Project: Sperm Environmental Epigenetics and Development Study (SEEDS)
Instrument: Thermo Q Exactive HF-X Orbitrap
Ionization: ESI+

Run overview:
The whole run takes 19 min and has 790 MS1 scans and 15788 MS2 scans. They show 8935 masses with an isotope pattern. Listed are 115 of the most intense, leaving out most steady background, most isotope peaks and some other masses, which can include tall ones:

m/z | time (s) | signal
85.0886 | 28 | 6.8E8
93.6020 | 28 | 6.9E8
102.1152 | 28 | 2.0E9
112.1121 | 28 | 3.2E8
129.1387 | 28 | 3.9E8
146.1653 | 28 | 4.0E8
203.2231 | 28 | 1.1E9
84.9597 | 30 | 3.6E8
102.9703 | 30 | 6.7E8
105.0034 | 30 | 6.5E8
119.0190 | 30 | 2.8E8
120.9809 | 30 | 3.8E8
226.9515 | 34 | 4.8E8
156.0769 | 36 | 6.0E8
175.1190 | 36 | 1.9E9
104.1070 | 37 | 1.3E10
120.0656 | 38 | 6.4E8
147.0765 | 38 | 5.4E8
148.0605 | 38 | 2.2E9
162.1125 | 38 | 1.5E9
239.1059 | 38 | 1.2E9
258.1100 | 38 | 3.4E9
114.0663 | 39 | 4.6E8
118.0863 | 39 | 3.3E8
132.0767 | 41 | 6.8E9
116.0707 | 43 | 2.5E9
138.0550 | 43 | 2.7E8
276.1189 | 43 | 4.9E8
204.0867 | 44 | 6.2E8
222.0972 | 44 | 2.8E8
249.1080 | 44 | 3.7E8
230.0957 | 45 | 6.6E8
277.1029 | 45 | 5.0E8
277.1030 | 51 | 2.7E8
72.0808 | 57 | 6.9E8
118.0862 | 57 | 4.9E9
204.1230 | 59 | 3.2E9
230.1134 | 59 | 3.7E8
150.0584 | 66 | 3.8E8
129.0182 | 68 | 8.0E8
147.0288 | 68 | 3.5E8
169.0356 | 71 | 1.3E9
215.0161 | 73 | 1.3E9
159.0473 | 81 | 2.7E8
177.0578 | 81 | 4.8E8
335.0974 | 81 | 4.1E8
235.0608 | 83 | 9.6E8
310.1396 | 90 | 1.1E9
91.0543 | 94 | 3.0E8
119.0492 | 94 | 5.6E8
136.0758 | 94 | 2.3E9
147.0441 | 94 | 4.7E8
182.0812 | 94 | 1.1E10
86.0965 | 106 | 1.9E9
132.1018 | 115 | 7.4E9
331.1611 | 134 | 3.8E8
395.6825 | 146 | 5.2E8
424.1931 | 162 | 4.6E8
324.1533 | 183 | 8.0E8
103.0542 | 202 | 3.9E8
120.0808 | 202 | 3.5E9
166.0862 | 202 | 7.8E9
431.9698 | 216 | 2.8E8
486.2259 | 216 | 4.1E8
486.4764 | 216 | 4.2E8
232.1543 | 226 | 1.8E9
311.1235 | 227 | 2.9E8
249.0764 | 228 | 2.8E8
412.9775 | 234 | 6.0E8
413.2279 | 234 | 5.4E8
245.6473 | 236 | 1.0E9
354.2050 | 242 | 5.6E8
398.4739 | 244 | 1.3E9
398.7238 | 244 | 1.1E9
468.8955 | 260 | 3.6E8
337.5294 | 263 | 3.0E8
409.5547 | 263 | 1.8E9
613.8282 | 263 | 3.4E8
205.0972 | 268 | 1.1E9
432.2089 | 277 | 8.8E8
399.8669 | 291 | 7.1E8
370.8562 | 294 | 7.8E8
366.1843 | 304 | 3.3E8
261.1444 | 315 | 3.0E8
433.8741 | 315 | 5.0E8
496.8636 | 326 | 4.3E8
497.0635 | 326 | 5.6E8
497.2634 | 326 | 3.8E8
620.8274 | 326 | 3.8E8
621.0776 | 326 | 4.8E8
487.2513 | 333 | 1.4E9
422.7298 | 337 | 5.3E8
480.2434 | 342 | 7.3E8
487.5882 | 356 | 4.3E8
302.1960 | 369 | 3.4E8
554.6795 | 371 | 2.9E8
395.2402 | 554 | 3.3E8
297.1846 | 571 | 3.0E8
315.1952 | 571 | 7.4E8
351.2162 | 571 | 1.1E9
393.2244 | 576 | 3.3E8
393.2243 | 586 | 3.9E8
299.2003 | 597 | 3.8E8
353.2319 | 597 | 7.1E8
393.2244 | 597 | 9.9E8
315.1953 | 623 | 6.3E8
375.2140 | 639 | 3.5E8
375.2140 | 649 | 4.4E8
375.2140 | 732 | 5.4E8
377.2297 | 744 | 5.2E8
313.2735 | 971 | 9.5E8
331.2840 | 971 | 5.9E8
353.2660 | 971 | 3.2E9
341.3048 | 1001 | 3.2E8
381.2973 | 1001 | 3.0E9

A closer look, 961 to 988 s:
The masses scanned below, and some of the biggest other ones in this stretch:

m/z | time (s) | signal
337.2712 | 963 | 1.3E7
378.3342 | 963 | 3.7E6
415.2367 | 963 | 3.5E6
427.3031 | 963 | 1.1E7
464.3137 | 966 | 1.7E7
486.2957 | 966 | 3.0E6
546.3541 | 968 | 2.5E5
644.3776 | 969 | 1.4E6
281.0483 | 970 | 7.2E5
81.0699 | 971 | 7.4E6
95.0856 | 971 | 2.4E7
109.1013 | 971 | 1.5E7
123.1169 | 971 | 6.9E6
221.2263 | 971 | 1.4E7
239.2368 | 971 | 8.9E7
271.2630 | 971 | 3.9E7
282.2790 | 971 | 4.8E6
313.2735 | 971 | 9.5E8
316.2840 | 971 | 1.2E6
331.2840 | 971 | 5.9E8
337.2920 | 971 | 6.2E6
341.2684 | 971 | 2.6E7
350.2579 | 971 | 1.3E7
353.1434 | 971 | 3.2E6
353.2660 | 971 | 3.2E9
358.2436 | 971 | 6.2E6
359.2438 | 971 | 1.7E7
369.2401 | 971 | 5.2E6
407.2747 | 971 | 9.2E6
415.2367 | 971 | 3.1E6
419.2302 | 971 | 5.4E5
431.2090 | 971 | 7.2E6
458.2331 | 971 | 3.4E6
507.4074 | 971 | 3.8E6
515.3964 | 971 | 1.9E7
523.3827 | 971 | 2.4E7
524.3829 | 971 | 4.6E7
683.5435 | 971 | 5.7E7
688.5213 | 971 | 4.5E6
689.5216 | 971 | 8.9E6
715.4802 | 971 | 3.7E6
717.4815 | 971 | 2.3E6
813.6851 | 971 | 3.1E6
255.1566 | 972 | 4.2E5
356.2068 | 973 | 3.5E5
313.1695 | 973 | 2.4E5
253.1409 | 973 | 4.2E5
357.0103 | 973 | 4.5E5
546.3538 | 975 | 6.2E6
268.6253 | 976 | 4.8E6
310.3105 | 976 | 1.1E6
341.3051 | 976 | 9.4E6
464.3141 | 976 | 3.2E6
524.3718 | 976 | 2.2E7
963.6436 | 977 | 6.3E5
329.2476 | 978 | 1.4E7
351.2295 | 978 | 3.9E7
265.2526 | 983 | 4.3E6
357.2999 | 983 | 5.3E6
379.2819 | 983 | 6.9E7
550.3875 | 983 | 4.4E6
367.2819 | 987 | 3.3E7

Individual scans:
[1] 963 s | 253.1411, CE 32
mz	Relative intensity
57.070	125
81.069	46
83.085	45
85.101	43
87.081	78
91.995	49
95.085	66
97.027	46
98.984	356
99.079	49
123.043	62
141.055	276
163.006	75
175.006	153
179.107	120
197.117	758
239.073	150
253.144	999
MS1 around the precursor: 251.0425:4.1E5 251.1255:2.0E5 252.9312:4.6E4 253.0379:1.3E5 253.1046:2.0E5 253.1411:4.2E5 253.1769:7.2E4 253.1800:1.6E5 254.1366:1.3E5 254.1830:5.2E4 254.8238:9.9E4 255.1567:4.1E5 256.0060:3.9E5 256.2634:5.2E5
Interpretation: Fragments with one fitting formula: 95.085 C7H11+, 87.081 C5H11O+, 83.085 C6H11+, 57.070 C4H9+. Tentative formulas, best first: C12H22NaO4+ 0.11. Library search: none. The spectrum may be mixed.

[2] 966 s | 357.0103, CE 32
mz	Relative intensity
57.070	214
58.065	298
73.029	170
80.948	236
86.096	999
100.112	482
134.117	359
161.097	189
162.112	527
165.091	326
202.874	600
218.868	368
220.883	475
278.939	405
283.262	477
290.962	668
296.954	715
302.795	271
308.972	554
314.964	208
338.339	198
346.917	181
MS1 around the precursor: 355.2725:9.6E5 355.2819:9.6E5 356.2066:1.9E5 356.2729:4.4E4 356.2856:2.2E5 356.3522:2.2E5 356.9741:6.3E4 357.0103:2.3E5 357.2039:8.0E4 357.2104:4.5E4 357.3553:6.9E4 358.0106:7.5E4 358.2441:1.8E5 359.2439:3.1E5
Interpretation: Reads as inorganic or metal-containing ion. The spectrum may be mixed.

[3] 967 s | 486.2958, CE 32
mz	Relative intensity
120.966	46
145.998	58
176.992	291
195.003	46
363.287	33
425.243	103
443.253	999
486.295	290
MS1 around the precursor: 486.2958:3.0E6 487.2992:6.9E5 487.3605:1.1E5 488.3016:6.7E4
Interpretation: [M+Na]+ of LPE O-18:2, C23H46NO6P.
Peak assignments:
  145.998: C2H6NNaO3P+
  176.992: C3H7NaO5P+
  195.003: C3H9NaO6P+
  425.243: C21H39NaO5P+
  443.253: C21H41NaO6P+
  486.295: C23H46NNaO6P+ precursor

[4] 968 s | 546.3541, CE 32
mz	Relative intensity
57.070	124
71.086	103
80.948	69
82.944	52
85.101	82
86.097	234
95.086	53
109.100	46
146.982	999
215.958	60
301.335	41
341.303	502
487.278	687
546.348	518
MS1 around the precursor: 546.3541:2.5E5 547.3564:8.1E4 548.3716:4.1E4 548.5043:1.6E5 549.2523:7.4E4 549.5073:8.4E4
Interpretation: Fragments with one fitting formula: 95.086 C7H11+, 86.097 C5H12N+, 85.101 C6H13+, 71.086 C5H11+, 57.070 C4H9+. Formula: undetermined. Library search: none.

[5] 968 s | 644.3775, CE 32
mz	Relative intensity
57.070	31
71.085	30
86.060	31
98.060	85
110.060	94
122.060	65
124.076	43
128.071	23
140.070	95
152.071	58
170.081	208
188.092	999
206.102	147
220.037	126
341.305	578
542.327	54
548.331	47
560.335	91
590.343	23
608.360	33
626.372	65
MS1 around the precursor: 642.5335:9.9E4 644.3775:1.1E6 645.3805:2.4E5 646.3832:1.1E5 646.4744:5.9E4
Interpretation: Likely formula C29H58NO12P ([M+H]+, ion C29H59NO12P+). Class: Glycerophospholipids.
Peak assignments:
  98.060: C5H8NO+
  110.060: C6H8NO+
  122.060: C7H8NO+
  124.076: C7H10NO+
  140.070: C7H10NO2+
  152.071: C8H10NO2+
  170.081: C8H12NO3+
  188.092: C8H14NO4+
  206.102: C8H16NO5+
  220.037: C7H11NO5P+
  341.305: C21H41O3+
  560.335: C28H51NO8P+
Possible structures for C29H58NO12P [M+H]+ (probability):
  CCCCCCCCCCCCCCCCCC(=O)OCC(O)COP(=O)(O)OCCNCC1(O)OCC(O)C(O)C1O (9%)
  CCCCCCCCCCCCCCCCCC(=O)OC(CO)COP(=O)(O)OCCNCC1(O)OCC(O)C(O)C1O (4%)
  something else (87%)

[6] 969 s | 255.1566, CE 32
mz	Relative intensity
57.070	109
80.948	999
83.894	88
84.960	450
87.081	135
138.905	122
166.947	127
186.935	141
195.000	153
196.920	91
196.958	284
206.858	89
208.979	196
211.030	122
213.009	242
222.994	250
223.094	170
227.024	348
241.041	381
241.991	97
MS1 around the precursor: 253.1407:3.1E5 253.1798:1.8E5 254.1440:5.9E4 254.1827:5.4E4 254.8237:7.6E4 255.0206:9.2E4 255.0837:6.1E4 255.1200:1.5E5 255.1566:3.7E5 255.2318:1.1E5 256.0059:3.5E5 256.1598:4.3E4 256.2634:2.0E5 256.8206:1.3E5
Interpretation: Fragments with one fitting formula: 87.081 C5H11O+, 57.070 C4H9+. Formula: undetermined. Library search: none. The spectrum may be mixed.

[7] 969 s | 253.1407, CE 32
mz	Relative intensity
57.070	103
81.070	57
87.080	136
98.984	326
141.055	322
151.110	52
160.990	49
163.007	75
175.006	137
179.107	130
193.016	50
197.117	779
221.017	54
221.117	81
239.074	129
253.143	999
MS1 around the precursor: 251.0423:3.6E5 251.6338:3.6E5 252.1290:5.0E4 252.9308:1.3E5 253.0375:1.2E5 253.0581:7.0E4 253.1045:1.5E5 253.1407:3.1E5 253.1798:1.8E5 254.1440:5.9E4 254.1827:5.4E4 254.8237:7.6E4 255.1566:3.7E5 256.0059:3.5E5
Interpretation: Fragments with one fitting formula: 81.070 C6H9+, 57.070 C4H9+. Tentative formulas, best first: C12H22NaO4+ 0.09. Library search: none. The spectrum may be mixed.

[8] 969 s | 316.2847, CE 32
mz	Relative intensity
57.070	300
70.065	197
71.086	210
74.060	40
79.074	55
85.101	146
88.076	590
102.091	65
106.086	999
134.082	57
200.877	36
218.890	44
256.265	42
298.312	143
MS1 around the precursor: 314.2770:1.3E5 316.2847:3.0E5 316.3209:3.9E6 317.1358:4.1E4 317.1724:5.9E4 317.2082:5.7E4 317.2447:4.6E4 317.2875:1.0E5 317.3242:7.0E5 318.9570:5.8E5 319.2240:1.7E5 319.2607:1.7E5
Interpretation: Likely formula C18H37NO3 ([M+H]+, ion C18H38NO3+). The spectrum may be mixed.
Peak assignments:
  57.070: C4H9+
  70.065: C4H8N+
  71.086: C5H11+
  85.101: C6H13+
  88.076: C4H10NO+
  102.091: C5H12NO+
  106.086: C4H12NO2+
  134.082: C5H12NO3+
Possible structures for C18H37NO3 [M+H]+ (probability):
  N,N-bis(2-hydroxyethyl)tetradecanamide, CCCCCCCCCCCCCC(=O)N(CCO)CCO (25%)
  something else (75%)

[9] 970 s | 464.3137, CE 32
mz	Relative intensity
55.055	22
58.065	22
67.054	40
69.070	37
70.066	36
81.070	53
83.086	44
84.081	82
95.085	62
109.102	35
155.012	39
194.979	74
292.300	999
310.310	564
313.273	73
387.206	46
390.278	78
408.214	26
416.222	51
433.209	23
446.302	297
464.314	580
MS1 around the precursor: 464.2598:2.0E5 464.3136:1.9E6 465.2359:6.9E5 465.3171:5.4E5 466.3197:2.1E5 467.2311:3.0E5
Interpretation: Comes out with scan 3, and the two masses fit one molecule, C23H46NO6P, as [M+Na]+ there and [M+H]+ here. C23H46NO6P, [M+H]+: LPE O-18:2 or an isomer (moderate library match). Double-bond position and branching are not determined. (ether lysophosphatidylethanolamine).
Peak assignments:
  70.066: C4H8N+
  81.070: C6H9+
  83.086: C6H11+
  84.081: C5H10N+
  95.085: C7H11+
  109.102: C8H13+
  292.300: C20H38N+
  310.310: C20H40NO+
  390.278: C20H41NO4P+
  446.302: C23H45NO5P+
  464.314: C23H47NO6P+ precursor

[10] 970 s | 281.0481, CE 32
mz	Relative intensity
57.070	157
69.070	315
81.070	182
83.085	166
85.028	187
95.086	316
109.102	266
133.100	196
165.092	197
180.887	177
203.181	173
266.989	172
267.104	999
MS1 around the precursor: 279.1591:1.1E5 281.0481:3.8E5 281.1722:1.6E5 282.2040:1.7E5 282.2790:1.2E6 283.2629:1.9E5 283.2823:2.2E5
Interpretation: Reads as inorganic or metal-containing ion. A better scan would help confirm this.

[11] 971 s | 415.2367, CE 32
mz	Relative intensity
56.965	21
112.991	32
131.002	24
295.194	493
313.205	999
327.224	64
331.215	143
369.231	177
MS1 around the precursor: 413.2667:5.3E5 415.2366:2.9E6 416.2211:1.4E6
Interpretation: Losses from the precursor: CH2O2 to 369.231. Tentative formulas, best first: C19H35N4O4S+ 0.13. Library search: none.

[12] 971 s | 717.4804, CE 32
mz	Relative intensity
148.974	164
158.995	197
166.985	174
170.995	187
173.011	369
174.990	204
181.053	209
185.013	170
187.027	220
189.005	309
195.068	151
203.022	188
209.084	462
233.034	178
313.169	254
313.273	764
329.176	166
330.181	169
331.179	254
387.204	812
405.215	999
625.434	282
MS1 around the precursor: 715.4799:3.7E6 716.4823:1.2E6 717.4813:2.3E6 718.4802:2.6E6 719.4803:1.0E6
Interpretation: Formula: undetermined. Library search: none.

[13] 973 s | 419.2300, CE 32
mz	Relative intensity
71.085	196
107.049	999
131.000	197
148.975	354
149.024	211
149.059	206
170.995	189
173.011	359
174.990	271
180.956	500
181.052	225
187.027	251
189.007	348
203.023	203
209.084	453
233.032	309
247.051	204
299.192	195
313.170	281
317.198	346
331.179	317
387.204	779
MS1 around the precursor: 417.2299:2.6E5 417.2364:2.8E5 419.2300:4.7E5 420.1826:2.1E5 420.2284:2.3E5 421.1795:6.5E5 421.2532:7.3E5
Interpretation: Losses from the precursor: CH4O to 387.204. Fragments with one fitting formula: 107.049 C7H7O+, 71.085 C5H11+. Formula: undetermined. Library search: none.

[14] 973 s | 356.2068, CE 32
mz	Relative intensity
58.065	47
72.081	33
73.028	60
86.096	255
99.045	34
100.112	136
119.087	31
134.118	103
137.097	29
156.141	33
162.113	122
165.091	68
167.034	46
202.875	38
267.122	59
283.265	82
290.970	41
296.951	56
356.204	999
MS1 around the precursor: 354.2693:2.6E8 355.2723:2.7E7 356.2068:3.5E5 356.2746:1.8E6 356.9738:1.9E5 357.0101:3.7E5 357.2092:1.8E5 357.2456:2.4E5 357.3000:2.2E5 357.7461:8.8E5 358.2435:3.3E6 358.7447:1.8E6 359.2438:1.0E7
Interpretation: Fragments with one fitting formula: 165.091 C10H13O2+, 162.113 C7H16NO3+, 137.097 C9H13O+, 134.118 C6H16NO2+, 100.112 C6H14N+, 99.045 C5H7O2+, 86.096 C5H12N+, 73.028 C3H5O2+, 72.081 C4H10N+, 58.065 C3H8N+. Formula: undetermined. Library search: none. The spectrum may be mixed.

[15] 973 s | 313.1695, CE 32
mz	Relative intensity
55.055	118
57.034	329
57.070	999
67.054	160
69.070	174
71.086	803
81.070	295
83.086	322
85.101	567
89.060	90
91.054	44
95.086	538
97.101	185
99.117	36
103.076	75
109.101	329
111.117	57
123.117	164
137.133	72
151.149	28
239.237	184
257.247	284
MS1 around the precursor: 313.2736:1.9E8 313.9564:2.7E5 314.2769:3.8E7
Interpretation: Fragments with one fitting formula: 137.133 C10H17+, 123.117 C9H15+, 111.117 C8H15+, 109.101 C8H13+, 103.076 C5H11O2+, 97.101 C7H13+, 95.086 C7H11+, 89.060 C4H9O2+, 85.101 C6H13+, 83.086 C6H11+, 81.070 C6H9+, 71.086 C5H11+, 69.070 C5H9+, 67.054 C5H7+, 57.070 C4H9+, 57.034 C3H5O+, 55.055 C4H7+. Formula: undetermined. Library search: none. The spectrum may be mixed.

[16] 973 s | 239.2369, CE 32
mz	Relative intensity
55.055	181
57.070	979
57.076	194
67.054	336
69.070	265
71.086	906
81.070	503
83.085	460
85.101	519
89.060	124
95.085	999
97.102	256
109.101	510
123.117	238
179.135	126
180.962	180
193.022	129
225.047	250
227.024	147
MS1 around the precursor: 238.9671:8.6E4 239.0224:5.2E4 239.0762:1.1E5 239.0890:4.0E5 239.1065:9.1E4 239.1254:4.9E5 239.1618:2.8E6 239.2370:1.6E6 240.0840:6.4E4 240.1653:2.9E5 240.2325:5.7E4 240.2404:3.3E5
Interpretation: Composition C16H31O+; not identified further. Class: Fatty Acyls.
Peak assignments:
  55.055: C4H7+
  57.070: C4H9+
  67.054: C5H7+
  69.070: C5H9+
  71.086: C5H11+
  81.070: C6H9+
  83.085: C6H11+
  85.101: C6H13+
  95.085: C7H11+
  97.102: C7H13+
  109.101: C8H13+
  123.117: C9H15+

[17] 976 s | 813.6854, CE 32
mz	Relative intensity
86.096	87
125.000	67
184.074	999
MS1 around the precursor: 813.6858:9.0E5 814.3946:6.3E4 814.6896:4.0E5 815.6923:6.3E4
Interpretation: Fragments are those of a sphingomyelin. Mass fits SM 42:2;O2, C47H93N2O6P, as [M+H]+. Sum composition; the individual chains are not resolved.
Peak assignments:
  86.096: C5H12N+
  125.000: C2H6O4P+
  184.074: C5H15NO4P+

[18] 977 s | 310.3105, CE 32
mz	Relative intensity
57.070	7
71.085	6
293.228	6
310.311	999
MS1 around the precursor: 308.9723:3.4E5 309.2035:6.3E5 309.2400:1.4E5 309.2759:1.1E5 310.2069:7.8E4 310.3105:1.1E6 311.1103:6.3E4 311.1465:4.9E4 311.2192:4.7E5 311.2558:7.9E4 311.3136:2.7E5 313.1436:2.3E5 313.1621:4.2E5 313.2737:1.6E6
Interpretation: Composition C20H40NO+; not identified further.
Peak assignments:
  57.070: C4H9+
  71.085: C5H11+
  310.311: C20H40NO+ precursor

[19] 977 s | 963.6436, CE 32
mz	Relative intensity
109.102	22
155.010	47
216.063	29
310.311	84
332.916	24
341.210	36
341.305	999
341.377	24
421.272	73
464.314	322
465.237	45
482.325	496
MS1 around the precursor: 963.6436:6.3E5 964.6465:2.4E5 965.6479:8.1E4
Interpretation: Composition C46H97N2O14P2+; not identified further. Class: Glycerophospholipids.
Peak assignments:
  155.010: C3H8O5P+
  310.311: C20H40NO+
  341.305: C21H41O3+
  421.272: C21H42O6P+
  464.314: C23H47NO6P+
  482.325: C23H49NO7P+

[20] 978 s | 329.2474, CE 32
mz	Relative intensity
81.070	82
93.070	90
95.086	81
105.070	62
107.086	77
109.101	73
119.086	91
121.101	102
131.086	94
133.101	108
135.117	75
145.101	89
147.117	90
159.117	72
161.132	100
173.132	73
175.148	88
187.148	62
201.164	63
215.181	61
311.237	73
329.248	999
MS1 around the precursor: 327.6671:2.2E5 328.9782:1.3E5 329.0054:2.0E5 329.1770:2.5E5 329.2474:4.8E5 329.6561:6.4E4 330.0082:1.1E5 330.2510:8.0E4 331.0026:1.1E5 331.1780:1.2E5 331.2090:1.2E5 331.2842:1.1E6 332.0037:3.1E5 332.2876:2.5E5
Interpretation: Composition C22H33O2+; not identified further. Class: Fatty Acyls.
Peak assignments:
  81.070: C6H9+
  93.070: C7H9+
  95.086: C7H11+
  105.070: C8H9+
  107.086: C8H11+
  109.101: C8H13+
  119.086: C9H11+
  121.101: C9H13+
  131.086: C10H11+
  133.101: C10H13+
  135.117: C10H15+
  145.101: C11H13+
  147.117: C11H15+
  159.117: C12H15+
  161.132: C12H17+
  173.132: C13H17+
  175.148: C13H19+
  187.148: C14H19+
  201.164: C15H21+
  311.237: C22H31O+
  329.248: C22H33O2+ precursor

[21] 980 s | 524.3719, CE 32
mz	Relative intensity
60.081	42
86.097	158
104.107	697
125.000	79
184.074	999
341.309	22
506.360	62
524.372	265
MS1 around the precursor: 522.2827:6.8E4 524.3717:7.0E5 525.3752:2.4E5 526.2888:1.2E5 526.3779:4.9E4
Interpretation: lysophosphatidylcholine; LPC 18:0; C26H54NO7P; [M+H]+. Branching and the place of the chain on the backbone are not determined.
Peak assignments:
  60.081: C3H10N+
  86.097: C5H12N+
  104.107: C5H14NO+
  125.000: C2H6O4P+
  184.074: C5H15NO4P+
  506.360: C26H53NO6P+
  524.372: C26H55NO7P+ precursor

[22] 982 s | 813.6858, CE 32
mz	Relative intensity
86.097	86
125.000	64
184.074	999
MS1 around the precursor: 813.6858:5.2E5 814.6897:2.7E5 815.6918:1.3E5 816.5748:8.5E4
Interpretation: Level 3: SM 42:2;O2 | C47H93N2O6P | [M+H]+. Sum composition; the individual chains are not resolved.
Peak assignments:
  86.097: C5H12N+
  125.000: C2H6O4P+
  184.074: C5H15NO4P+

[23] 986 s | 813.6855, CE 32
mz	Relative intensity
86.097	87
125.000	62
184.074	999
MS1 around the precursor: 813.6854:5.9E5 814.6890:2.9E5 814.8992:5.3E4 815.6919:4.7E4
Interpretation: [M+H]+ of SM 42:2;O2, C47H93N2O6P (rule-based lipid annotation). Sum composition; the individual chains are not resolved.
Peak assignments:
  86.097: C5H12N+
  125.000: C2H6O4P+
  184.074: C5H15NO4P+

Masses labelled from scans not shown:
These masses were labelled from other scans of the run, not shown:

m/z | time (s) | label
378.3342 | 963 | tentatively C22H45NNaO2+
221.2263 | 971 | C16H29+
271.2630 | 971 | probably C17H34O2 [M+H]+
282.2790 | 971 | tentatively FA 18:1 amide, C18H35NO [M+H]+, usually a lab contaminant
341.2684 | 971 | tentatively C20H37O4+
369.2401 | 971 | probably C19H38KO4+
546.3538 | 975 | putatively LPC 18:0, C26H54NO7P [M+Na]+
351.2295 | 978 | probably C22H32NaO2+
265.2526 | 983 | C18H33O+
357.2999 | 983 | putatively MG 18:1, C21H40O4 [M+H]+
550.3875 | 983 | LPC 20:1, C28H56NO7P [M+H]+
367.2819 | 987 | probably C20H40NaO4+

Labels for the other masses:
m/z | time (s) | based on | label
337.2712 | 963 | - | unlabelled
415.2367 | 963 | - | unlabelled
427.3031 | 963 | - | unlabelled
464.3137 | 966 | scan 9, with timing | probably [M+H]+ of the molecule that gives 486.2957 (LPE O-18:2)
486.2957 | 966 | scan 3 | LPE O-18:2, C23H46NO6P [M+Na]+
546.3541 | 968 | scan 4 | unlabelled
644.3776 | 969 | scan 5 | probably C29H58NO12P [M+H]+
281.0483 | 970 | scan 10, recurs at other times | probably an inorganic or metal-containing ion (perhaps background, or a peak's tail)
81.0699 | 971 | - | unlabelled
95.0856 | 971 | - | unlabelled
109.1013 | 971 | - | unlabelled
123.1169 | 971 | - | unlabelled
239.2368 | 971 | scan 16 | C16H31O+
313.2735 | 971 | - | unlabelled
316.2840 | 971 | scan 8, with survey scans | probably an isotope peak of 313.2735, and not the ion that its scan alone suggests
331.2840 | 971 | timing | probably [M+H]+ of the molecule that gives 369.2401 (C19H38O4)
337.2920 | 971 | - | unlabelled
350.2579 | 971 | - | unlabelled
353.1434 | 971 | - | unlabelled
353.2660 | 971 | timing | probably [M+Na]+ of the molecule that gives 369.2401 (C19H38O4)
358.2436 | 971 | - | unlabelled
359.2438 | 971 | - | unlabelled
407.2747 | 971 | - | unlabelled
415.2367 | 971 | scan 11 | unlabelled
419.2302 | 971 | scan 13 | unlabelled
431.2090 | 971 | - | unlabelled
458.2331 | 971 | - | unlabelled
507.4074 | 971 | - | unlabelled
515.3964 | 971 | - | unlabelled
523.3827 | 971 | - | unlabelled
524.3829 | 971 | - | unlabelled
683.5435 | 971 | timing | probably [2M+Na]+ of the molecule that gives 369.2401 (C19H38O4)
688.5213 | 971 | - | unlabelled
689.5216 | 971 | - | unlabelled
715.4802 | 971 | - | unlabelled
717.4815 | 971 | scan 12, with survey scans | probably an isotope peak of 715.4802
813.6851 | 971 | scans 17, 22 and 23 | SM 42:2;O2, C47H93N2O6P [M+H]+
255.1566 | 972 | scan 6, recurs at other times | unlabelled (perhaps background, or a peak's tail)
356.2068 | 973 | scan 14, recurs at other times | unlabelled (perhaps background, or a peak's tail)
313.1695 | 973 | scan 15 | unlabelled
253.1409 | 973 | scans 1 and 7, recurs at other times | unlabelled (perhaps background, or a peak's tail)
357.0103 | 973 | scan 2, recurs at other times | probably an inorganic or metal-containing ion (perhaps background, or a peak's tail)
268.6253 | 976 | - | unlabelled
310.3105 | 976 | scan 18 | C20H40NO+
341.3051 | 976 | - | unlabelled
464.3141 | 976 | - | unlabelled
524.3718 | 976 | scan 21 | LPC 18:0, C26H54NO7P [M+H]+
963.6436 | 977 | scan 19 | C46H97N2O14P2+
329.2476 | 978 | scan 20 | C22H33O2+
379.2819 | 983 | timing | probably [M+Na]+ of the molecule that gives 357.2999 (putatively MG 18:1)

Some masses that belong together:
- At 966 s, 2 masses probably come from one molecule, LPE O-18:2 (C23H46NO6P): 486.2957 [M+Na]+ and 464.3137 [M+H]+.
- At 971 s, 4 masses probably come from one molecule, C19H38O4: 369.2401 [M+K]+, 331.2840 [M+H]+, 353.2660 [M+Na]+ and 683.5435 [2M+Na]+.
- At 983 s, 2 masses probably come from one molecule, putatively MG 18:1 (C21H40O4): 357.2999 [M+H]+ and 379.2819 [M+Na]+.